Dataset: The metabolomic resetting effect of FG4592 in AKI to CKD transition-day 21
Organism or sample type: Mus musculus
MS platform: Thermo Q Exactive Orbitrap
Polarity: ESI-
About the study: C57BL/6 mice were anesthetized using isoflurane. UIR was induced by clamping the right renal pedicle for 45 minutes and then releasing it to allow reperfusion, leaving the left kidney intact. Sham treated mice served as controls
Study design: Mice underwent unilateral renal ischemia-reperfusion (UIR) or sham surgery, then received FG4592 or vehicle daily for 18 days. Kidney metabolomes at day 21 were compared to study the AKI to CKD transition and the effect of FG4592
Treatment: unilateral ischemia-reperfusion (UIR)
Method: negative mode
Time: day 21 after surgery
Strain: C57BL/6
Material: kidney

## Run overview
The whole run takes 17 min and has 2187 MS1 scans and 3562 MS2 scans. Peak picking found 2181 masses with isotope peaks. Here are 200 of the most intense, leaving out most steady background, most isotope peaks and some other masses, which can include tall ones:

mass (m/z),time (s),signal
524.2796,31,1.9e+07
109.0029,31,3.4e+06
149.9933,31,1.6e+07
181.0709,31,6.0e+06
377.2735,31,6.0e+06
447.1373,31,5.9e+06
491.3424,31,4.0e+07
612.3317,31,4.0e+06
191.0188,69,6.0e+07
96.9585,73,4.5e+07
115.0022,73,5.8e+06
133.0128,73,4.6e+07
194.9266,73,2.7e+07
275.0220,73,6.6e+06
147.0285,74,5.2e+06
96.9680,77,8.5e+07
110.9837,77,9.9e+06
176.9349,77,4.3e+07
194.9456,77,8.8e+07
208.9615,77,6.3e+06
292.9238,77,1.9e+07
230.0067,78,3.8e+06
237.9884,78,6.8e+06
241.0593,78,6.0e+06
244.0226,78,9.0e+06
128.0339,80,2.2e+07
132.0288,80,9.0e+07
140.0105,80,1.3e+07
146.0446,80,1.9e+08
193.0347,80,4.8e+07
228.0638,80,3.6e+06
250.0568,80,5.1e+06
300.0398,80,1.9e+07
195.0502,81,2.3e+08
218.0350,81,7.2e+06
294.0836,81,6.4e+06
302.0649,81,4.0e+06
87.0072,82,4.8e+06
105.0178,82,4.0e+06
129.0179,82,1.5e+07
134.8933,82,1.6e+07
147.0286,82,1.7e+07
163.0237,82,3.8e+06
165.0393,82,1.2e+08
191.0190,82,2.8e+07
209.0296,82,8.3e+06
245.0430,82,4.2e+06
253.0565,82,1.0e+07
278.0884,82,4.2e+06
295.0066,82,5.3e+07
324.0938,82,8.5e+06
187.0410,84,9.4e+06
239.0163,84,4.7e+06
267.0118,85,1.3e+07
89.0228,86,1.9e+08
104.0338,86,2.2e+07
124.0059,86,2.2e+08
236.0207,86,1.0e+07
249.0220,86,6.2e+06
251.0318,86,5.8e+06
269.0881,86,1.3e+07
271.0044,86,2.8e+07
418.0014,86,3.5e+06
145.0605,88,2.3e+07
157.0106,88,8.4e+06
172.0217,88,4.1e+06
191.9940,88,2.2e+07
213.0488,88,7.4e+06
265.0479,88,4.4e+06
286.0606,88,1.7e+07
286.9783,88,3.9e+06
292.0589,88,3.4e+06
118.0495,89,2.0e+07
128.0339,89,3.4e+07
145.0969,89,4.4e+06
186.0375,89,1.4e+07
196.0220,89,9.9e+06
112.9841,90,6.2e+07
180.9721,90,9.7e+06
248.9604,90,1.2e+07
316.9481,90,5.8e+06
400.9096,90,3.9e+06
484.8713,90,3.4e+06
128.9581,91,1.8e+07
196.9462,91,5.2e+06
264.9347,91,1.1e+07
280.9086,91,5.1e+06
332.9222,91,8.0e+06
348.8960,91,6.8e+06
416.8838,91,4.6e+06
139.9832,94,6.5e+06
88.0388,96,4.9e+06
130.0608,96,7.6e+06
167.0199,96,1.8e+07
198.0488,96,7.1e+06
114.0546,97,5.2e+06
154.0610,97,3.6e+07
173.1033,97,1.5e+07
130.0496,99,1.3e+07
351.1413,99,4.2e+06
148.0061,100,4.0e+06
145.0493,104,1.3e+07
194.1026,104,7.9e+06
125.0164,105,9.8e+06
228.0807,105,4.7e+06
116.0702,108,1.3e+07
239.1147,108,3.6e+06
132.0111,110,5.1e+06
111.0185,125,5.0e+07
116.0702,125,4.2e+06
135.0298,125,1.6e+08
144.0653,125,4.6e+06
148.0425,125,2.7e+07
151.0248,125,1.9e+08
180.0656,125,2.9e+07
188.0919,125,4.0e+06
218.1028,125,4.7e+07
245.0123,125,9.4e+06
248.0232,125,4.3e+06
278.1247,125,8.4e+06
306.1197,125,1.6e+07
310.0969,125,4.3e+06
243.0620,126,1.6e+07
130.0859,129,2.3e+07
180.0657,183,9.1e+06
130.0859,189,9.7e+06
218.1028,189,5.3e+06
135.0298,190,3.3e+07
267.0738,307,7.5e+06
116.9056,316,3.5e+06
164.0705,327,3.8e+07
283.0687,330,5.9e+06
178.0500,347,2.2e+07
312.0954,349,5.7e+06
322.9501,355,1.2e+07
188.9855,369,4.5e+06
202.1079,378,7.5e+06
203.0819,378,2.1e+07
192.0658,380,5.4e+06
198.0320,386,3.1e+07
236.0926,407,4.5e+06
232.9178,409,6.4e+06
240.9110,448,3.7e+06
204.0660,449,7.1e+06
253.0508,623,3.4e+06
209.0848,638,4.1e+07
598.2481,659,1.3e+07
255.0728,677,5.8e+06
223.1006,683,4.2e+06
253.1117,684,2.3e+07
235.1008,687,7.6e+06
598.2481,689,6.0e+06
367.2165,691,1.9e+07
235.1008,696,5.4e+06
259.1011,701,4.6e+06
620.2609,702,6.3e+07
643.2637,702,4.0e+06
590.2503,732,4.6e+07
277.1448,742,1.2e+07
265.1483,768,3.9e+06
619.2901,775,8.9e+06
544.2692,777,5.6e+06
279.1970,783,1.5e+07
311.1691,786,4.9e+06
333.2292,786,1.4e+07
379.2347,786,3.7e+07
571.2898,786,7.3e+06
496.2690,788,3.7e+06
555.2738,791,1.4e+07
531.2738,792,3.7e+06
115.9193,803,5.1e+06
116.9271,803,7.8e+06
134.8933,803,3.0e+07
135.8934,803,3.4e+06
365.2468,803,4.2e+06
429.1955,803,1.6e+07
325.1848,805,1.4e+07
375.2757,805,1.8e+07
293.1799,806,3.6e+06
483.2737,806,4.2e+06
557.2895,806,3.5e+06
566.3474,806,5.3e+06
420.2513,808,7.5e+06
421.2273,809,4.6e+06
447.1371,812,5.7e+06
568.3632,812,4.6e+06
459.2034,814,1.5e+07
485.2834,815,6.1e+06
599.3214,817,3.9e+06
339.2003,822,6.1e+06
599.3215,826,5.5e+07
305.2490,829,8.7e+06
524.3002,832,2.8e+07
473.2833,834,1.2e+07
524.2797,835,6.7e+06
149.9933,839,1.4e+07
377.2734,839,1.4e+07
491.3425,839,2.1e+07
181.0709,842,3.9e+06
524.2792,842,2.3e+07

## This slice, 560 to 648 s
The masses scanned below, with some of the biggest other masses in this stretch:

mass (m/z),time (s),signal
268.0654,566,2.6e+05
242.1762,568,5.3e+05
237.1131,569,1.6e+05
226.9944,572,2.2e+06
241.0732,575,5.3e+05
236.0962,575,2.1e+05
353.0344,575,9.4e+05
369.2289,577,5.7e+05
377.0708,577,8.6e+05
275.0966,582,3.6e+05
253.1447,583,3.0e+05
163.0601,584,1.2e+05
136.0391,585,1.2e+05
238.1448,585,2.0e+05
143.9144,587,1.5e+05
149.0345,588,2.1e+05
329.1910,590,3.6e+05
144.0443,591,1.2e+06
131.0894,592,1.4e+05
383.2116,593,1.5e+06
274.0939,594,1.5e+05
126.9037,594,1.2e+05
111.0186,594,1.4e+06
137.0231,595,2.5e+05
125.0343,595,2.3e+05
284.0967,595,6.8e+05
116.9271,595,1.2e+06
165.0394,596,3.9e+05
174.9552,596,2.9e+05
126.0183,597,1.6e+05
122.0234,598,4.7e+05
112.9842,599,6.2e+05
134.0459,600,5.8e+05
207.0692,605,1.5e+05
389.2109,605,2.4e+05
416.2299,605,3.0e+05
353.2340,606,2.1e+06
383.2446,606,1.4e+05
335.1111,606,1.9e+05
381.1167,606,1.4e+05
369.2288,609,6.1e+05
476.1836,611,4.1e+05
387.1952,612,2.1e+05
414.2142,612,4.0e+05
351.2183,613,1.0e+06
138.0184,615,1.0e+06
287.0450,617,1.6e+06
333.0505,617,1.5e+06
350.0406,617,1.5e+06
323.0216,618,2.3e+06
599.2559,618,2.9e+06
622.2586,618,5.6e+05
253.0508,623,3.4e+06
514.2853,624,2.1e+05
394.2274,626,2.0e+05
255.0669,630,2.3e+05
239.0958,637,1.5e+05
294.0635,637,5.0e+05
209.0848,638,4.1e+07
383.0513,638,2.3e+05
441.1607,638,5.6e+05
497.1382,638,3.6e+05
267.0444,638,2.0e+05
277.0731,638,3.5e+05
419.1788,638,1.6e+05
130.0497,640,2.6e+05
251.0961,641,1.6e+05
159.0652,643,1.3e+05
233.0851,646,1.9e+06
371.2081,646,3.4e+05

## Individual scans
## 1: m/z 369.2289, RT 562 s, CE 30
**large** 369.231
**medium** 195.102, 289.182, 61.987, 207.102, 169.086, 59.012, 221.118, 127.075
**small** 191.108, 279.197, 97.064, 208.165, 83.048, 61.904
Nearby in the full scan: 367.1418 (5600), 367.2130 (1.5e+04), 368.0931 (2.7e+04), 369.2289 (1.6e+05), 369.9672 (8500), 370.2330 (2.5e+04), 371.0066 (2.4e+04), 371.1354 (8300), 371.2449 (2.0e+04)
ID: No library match. Ranked ion formulas (unconfirmed): C19H34N2O3P-, score 0.11. Low-mass fragments fit 59.012 C2H3O2-.

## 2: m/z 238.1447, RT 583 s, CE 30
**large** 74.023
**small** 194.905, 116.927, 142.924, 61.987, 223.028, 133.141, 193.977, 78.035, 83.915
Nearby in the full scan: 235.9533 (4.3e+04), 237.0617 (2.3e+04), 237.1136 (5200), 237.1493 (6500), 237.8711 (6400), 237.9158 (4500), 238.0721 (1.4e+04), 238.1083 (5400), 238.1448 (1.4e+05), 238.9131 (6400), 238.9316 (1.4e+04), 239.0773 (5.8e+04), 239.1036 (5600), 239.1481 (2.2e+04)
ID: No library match. Ranked ion formulas (unconfirmed): C13H20NO3-, score 0.69. The first would be C13H21NO3 as [M-H]-. Low-mass fragments fit 74.023 C2H4NO2-. Commonly read as 74.023 (glycinate), though other structures fit.

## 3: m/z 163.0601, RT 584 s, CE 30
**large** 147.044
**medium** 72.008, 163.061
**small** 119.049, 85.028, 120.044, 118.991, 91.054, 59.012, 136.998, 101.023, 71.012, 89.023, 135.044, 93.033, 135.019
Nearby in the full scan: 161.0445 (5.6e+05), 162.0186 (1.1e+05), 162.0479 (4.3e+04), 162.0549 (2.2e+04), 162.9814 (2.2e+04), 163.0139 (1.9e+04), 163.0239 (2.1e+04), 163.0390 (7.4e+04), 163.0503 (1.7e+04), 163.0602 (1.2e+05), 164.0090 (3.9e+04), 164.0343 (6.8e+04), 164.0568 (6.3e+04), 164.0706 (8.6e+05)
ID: Ion formula C6H11O5-; adduct and structure open. Some main peaks are unassigned, so the spectrum may be mixed. The spectrum may be mixed.

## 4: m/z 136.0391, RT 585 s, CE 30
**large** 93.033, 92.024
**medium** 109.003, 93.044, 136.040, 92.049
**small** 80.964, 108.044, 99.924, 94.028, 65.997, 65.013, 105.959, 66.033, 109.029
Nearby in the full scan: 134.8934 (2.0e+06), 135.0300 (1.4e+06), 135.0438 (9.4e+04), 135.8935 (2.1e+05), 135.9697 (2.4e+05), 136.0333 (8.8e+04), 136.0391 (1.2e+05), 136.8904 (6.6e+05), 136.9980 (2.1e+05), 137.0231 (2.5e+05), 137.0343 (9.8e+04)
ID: Likely formula C7H7NO2 ([M-H]-, ion C7H6NO2-). The spectrum may be mixed.

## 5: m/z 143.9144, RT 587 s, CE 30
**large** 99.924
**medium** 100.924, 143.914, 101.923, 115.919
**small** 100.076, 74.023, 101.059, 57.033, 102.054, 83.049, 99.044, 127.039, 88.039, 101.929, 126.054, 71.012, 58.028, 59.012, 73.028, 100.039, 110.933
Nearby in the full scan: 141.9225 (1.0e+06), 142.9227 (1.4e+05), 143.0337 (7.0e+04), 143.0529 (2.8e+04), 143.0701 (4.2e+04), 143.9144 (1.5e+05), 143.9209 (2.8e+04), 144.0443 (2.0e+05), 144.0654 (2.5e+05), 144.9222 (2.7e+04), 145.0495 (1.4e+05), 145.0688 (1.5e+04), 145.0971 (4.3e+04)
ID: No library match. Formula: undetermined. Mass differences fit CO2 to 99.924. The spectrum may be mixed.

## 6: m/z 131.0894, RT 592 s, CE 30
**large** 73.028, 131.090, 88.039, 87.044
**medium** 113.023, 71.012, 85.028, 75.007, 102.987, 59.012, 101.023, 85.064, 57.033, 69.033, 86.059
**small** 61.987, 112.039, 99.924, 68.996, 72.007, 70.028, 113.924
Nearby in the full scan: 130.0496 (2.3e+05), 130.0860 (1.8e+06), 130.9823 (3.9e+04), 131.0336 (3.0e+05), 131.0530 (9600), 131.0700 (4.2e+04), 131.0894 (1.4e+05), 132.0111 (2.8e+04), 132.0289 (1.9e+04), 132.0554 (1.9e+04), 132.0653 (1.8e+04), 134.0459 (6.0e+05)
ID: Likely formula C6H13NO2 ([M-H]-, ion C6H12NO2-). The selected precursor is its M+1 isotope peak. The spectrum may be mixed.

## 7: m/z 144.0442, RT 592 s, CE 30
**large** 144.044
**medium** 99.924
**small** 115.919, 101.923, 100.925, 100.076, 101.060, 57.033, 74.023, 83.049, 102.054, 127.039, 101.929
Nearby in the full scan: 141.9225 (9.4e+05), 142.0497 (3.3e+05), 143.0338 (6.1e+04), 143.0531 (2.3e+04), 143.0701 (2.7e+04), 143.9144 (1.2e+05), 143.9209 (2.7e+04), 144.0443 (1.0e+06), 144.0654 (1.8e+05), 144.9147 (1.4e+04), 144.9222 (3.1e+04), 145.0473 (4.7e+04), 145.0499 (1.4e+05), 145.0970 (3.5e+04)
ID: Ion formula probably C9H6NO-.

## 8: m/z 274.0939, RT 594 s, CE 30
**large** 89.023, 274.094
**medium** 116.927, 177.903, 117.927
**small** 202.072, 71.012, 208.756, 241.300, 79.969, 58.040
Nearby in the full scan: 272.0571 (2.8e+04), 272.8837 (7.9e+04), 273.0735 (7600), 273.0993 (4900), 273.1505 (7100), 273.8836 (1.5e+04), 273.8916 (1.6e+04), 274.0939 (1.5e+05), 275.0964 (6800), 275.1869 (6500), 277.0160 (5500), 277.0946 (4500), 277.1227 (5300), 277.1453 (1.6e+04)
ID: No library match. Ranked ion formulas (unconfirmed): C11H16NO7-, score 0.25. Low-mass fragments fit 89.023 C3H5O3-. Commonly read as 89.023 (lactate), though other structures fit.

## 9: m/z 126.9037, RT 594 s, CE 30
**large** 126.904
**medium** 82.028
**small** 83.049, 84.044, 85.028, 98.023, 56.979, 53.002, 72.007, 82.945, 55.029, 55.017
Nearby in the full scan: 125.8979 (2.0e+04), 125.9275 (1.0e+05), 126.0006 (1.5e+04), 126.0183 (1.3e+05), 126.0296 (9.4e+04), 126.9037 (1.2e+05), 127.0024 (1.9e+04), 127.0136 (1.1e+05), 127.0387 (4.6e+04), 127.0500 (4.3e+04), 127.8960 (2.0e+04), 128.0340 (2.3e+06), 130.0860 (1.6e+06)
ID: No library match. Formula: undetermined. The spectrum may be mixed.

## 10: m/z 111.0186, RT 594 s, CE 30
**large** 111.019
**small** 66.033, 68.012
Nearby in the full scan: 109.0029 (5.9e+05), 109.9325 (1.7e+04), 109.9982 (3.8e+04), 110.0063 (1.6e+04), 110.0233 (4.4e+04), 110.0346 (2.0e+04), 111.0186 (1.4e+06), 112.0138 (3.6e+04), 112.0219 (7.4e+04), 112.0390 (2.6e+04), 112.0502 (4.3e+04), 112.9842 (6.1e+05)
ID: Ion formula probably C4H3N2O2-. This scan alone may not settle the call.

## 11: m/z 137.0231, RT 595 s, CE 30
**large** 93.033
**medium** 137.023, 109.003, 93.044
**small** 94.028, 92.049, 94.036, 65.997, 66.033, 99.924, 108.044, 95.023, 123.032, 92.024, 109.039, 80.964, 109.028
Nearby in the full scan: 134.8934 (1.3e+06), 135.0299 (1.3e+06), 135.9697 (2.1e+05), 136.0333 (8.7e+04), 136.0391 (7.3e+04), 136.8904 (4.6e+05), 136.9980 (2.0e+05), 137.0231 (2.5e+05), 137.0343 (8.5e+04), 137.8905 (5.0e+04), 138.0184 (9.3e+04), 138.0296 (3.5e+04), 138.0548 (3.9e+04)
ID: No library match. Ranked ion formulas (unconfirmed): C7H5O3-, score 0.51. The first would be C7H6O3 as [M-H]-. Mass differences fit CO2 to 93.033. The spectrum may be mixed.

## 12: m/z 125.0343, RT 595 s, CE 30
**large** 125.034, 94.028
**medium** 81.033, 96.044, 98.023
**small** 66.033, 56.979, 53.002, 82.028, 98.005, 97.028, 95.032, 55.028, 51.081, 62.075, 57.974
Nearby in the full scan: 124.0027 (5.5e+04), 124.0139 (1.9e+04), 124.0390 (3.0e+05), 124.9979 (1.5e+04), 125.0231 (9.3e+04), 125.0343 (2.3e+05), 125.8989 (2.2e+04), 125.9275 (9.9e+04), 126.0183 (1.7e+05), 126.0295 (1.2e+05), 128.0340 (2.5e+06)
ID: Likely formula C5H6N2O2 ([M-H]-, ion C5H5N2O2-).

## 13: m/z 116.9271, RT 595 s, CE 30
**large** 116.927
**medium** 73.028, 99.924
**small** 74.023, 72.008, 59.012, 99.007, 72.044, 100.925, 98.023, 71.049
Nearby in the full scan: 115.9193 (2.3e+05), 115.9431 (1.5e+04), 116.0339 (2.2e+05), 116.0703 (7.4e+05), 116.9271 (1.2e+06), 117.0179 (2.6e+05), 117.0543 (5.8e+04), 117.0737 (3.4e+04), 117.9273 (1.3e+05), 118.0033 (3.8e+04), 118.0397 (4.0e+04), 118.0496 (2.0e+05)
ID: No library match. Formula: undetermined.

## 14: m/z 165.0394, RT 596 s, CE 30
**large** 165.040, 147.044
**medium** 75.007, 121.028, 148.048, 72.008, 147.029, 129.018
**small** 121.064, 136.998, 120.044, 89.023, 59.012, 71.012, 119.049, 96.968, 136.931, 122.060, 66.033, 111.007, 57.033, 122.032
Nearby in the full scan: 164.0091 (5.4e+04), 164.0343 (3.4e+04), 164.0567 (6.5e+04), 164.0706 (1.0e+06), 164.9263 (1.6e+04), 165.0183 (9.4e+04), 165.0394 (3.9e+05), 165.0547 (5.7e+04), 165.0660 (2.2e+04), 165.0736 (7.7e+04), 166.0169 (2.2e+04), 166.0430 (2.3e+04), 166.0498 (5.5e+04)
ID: Ion formula C5H9O6-; adduct and structure open.

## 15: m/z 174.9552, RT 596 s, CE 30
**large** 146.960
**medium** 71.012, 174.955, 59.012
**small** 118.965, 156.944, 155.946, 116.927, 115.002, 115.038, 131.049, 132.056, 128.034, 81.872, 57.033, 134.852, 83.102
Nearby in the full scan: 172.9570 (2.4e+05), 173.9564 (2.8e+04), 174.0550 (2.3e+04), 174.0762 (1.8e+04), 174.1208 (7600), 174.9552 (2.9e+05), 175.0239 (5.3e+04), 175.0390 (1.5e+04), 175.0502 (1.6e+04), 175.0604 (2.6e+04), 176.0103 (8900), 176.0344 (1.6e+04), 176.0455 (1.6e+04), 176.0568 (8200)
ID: Likely inorganic or metal-containing ion.

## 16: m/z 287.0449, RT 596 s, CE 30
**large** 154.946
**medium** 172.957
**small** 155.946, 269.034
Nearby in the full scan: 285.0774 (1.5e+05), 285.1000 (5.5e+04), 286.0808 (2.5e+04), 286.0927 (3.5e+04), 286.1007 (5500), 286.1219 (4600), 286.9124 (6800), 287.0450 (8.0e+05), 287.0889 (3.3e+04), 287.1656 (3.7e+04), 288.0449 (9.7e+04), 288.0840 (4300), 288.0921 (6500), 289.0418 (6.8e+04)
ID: Likely inorganic or metal-containing ion.

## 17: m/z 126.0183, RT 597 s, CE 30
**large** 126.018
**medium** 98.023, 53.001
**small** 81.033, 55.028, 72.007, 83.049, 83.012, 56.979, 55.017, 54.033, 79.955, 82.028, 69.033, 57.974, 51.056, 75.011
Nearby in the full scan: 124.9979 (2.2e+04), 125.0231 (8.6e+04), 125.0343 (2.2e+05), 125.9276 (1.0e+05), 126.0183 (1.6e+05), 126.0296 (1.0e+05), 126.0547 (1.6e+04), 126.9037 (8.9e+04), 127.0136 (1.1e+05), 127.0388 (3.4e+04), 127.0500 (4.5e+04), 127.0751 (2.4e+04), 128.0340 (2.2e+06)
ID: Likely formula C5H5NO3 ([M-H]-, ion C5H4NO3-). The spectrum may be mixed.
Fragment ions: 53.001 C3HO- (C2H3NO2 lost); 54.033 C3H4N- (C2O3 lost); 55.017 C3H3O- (C2HNO2 lost); 72.007 C2H2NO2- (C3H2O lost); 82.028 C4H4NO- (CO2 lost); 83.012 C4H3O2- (HNCO lost); 98.023 C4H4NO2- (CO lost); 126.018 precursor

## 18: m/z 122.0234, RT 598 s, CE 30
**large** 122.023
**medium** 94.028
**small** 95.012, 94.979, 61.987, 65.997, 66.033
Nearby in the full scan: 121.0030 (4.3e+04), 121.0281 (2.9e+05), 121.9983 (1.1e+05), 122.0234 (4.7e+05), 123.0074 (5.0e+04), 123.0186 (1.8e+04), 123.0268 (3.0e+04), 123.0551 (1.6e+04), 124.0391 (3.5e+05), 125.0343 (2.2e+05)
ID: Likely formula C6H5NO2 ([M-H]-, ion C6H4NO2-).
Fragment ions: 65.997 C3NO- (C3H4O lost); 94.028 C5H4NO- (CO lost); 95.012 C5H3O2- (HCN lost); 122.023 precursor

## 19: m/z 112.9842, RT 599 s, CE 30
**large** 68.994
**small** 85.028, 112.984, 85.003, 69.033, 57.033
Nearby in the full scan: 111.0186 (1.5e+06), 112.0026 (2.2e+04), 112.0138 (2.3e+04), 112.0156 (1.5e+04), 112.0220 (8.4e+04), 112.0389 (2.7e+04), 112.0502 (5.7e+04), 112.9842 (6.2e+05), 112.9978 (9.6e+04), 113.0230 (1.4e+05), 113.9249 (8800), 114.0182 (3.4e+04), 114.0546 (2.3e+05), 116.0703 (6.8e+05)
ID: [M-H]- of C2HF3O2, probably Trifluoroacetic acid, O=C(O)C(F)(F)F. Class: Carboxylic acids and derivatives.
Fragment ions: 68.994 CF3- (CO2 lost); 112.984 precursor
Structure candidates for C2HF3O2 [M-H]-, most likely first: Trifluoroacetic acid, O=C(O)C(F)(F)F (81%); not listed (19%)

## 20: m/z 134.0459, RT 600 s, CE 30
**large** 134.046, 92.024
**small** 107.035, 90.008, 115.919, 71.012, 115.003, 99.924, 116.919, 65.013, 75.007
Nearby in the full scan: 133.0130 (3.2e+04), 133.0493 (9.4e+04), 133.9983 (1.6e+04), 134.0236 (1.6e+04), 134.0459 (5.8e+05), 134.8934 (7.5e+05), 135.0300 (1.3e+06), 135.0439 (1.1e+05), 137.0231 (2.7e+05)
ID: Ion formula probably C5H4N5-. This scan alone may not settle the call.
Fragment ions: 92.024 C4H2N3- (CH2N2 lost); 107.035 C4H3N4- (HCN lost); 134.046 precursor

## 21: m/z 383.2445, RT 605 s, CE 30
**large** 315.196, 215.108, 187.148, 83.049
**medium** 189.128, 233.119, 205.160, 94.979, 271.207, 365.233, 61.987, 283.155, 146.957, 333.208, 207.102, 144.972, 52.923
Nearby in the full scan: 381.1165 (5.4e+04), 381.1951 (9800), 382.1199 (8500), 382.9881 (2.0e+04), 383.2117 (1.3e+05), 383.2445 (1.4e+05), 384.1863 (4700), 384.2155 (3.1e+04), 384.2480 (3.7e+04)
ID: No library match. Ranked ion formulas (unconfirmed): C22H31N4O2-, score 0.37; C20H36N2O3P-, score 0.09. The spectrum may be mixed.

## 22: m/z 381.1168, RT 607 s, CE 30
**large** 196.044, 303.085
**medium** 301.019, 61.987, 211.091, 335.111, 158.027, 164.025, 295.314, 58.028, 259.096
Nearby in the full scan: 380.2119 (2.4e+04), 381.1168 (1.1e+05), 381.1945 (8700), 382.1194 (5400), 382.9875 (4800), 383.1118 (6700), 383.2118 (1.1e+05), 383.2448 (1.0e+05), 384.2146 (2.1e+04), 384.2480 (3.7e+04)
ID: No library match. Ranked ion formulas (unconfirmed): C12H22N4O8P-, score 0.27. Mass differences fit CH2O2 to 335.111. Low-mass fragments fit 58.028 C2H4NO-.

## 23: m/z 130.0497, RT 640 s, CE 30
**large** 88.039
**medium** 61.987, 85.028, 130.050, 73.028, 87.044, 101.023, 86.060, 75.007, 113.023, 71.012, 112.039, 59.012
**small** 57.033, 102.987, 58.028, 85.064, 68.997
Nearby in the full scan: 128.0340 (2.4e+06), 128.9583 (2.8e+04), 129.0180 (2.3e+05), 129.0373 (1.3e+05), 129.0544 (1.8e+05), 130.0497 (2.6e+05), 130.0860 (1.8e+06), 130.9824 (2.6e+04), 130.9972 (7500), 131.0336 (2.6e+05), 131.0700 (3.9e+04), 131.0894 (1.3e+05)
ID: Ion formula C5H8NO3-; adduct and structure open.
Fragment ions: 57.033 C3H5O- (C2H3NO2 lost); 58.028 C2H4NO- (C3H4O2 lost); 59.012 C2H3O2- (C3H5NO lost); 68.997 C3HO2- (C2H7NO lost); 71.012 C3H3O2- (C2H5NO lost); 73.028 C3H5O2- (C2H3NO lost); 75.007 C2H3O3- (C3H5N lost); 85.028 C4H5O2- (CH3NO lost); 86.060 C4H8NO- (CO2 lost); 87.044 C4H7O2- (HNCO lost); 88.039 C3H6NO2- (C2H2O lost); 101.023 C4H5O3- (CH3N lost); 112.039 C5H6NO2- (H2O lost); 113.023 C5H5O3- (NH3 lost); 130.050 precursor

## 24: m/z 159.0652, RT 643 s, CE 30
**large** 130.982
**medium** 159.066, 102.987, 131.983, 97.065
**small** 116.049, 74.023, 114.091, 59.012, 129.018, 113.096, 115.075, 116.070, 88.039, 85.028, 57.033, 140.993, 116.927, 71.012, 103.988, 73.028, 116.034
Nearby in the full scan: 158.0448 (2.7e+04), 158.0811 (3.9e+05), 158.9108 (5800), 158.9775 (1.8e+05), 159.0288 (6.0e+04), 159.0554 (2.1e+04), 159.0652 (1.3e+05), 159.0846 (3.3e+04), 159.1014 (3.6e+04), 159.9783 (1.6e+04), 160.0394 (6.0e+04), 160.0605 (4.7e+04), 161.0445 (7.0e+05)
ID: Ion formula probably C7H11O4-. Some main peaks are unassigned, so the spectrum may be mixed. The spectrum may be mixed.

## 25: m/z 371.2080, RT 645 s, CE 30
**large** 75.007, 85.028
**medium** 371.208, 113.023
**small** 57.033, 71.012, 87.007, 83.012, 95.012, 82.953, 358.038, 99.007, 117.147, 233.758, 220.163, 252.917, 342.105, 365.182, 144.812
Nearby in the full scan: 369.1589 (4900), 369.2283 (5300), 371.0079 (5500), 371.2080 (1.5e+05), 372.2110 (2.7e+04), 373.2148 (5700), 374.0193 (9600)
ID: Ion formula C19H31O7-; adduct and structure open.
Fragment ions: 57.033 C3H5O-; 71.012 C3H3O2-; 75.007 C2H3O3-; 83.012 C4H3O2-; 85.028 C4H5O2-; 87.007 C3H3O3-; 95.012 C5H3O2-; 113.023 C5H5O3-; 371.208 precursor

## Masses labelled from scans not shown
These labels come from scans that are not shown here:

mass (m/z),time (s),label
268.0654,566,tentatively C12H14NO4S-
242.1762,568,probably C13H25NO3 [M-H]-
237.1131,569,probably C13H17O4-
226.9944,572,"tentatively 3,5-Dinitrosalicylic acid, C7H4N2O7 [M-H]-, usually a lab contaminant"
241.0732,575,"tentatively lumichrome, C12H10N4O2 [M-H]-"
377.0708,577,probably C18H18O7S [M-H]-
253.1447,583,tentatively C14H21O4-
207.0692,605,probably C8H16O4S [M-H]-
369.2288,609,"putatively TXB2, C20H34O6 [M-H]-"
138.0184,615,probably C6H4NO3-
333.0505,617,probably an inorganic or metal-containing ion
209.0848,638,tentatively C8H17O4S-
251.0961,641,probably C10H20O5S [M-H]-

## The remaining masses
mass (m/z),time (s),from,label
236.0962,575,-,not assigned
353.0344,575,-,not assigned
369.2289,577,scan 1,not assigned
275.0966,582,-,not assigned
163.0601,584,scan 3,probably C6H11O5- (the spectrum may be mixed)
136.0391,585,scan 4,probably C7H7NO2 [M-H]- (the spectrum may be mixed)
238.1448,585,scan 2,not assigned
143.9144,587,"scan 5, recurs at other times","not assigned (perhaps background, or a peak's tail)"
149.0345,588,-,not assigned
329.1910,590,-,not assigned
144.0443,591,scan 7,tentatively C9H6NO-
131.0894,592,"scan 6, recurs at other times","perhaps an isotope peak of C6H12NO2- (perhaps background, or a peak's tail)"
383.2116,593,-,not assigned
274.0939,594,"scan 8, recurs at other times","not assigned (perhaps background, or a peak's tail)"
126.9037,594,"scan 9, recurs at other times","not assigned (perhaps background, or a peak's tail)"
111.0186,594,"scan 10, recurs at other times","tentatively C4H3N2O2- (perhaps background, or a peak's tail)"
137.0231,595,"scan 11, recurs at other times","not assigned (perhaps background, or a peak's tail)"
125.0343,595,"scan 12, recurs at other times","probably C5H6N2O2 [M-H]- (perhaps background, or a peak's tail)"
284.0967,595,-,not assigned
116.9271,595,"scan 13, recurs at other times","not assigned (perhaps background, or a peak's tail)"
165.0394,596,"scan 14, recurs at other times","probably C5H9O6- (perhaps background, or a peak's tail)"
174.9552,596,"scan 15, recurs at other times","probably an inorganic or metal-containing ion (perhaps background, or a peak's tail)"
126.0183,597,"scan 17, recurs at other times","probably C5H5NO3 [M-H]- (the spectrum may be mixed) (perhaps background, or a peak's tail)"
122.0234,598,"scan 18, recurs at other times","probably C6H5NO2 [M-H]- (perhaps background, or a peak's tail)"
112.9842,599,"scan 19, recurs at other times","likely Trifluoroacetic acid, C2HF3O2 [M-H]-, usually a lab contaminant (perhaps background, or a peak's tail)"
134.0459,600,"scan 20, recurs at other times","tentatively C5H4N5- (perhaps background, or a peak's tail)"
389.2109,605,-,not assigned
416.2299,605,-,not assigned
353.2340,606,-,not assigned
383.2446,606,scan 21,not assigned
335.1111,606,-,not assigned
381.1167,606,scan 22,not assigned
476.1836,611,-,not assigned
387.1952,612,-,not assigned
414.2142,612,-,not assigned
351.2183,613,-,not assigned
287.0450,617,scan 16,probably an inorganic or metal-containing ion
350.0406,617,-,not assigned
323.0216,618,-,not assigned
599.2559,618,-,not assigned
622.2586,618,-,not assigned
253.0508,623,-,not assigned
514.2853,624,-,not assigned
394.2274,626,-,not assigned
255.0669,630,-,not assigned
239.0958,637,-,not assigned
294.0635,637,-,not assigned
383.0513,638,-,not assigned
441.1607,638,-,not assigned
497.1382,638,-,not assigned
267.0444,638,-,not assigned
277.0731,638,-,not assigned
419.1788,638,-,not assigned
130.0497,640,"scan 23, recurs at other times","C5H8NO3- (perhaps background, or a peak's tail)"
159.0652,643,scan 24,tentatively C7H11O4- (the spectrum may be mixed)
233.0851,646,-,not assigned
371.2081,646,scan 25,C19H31O7-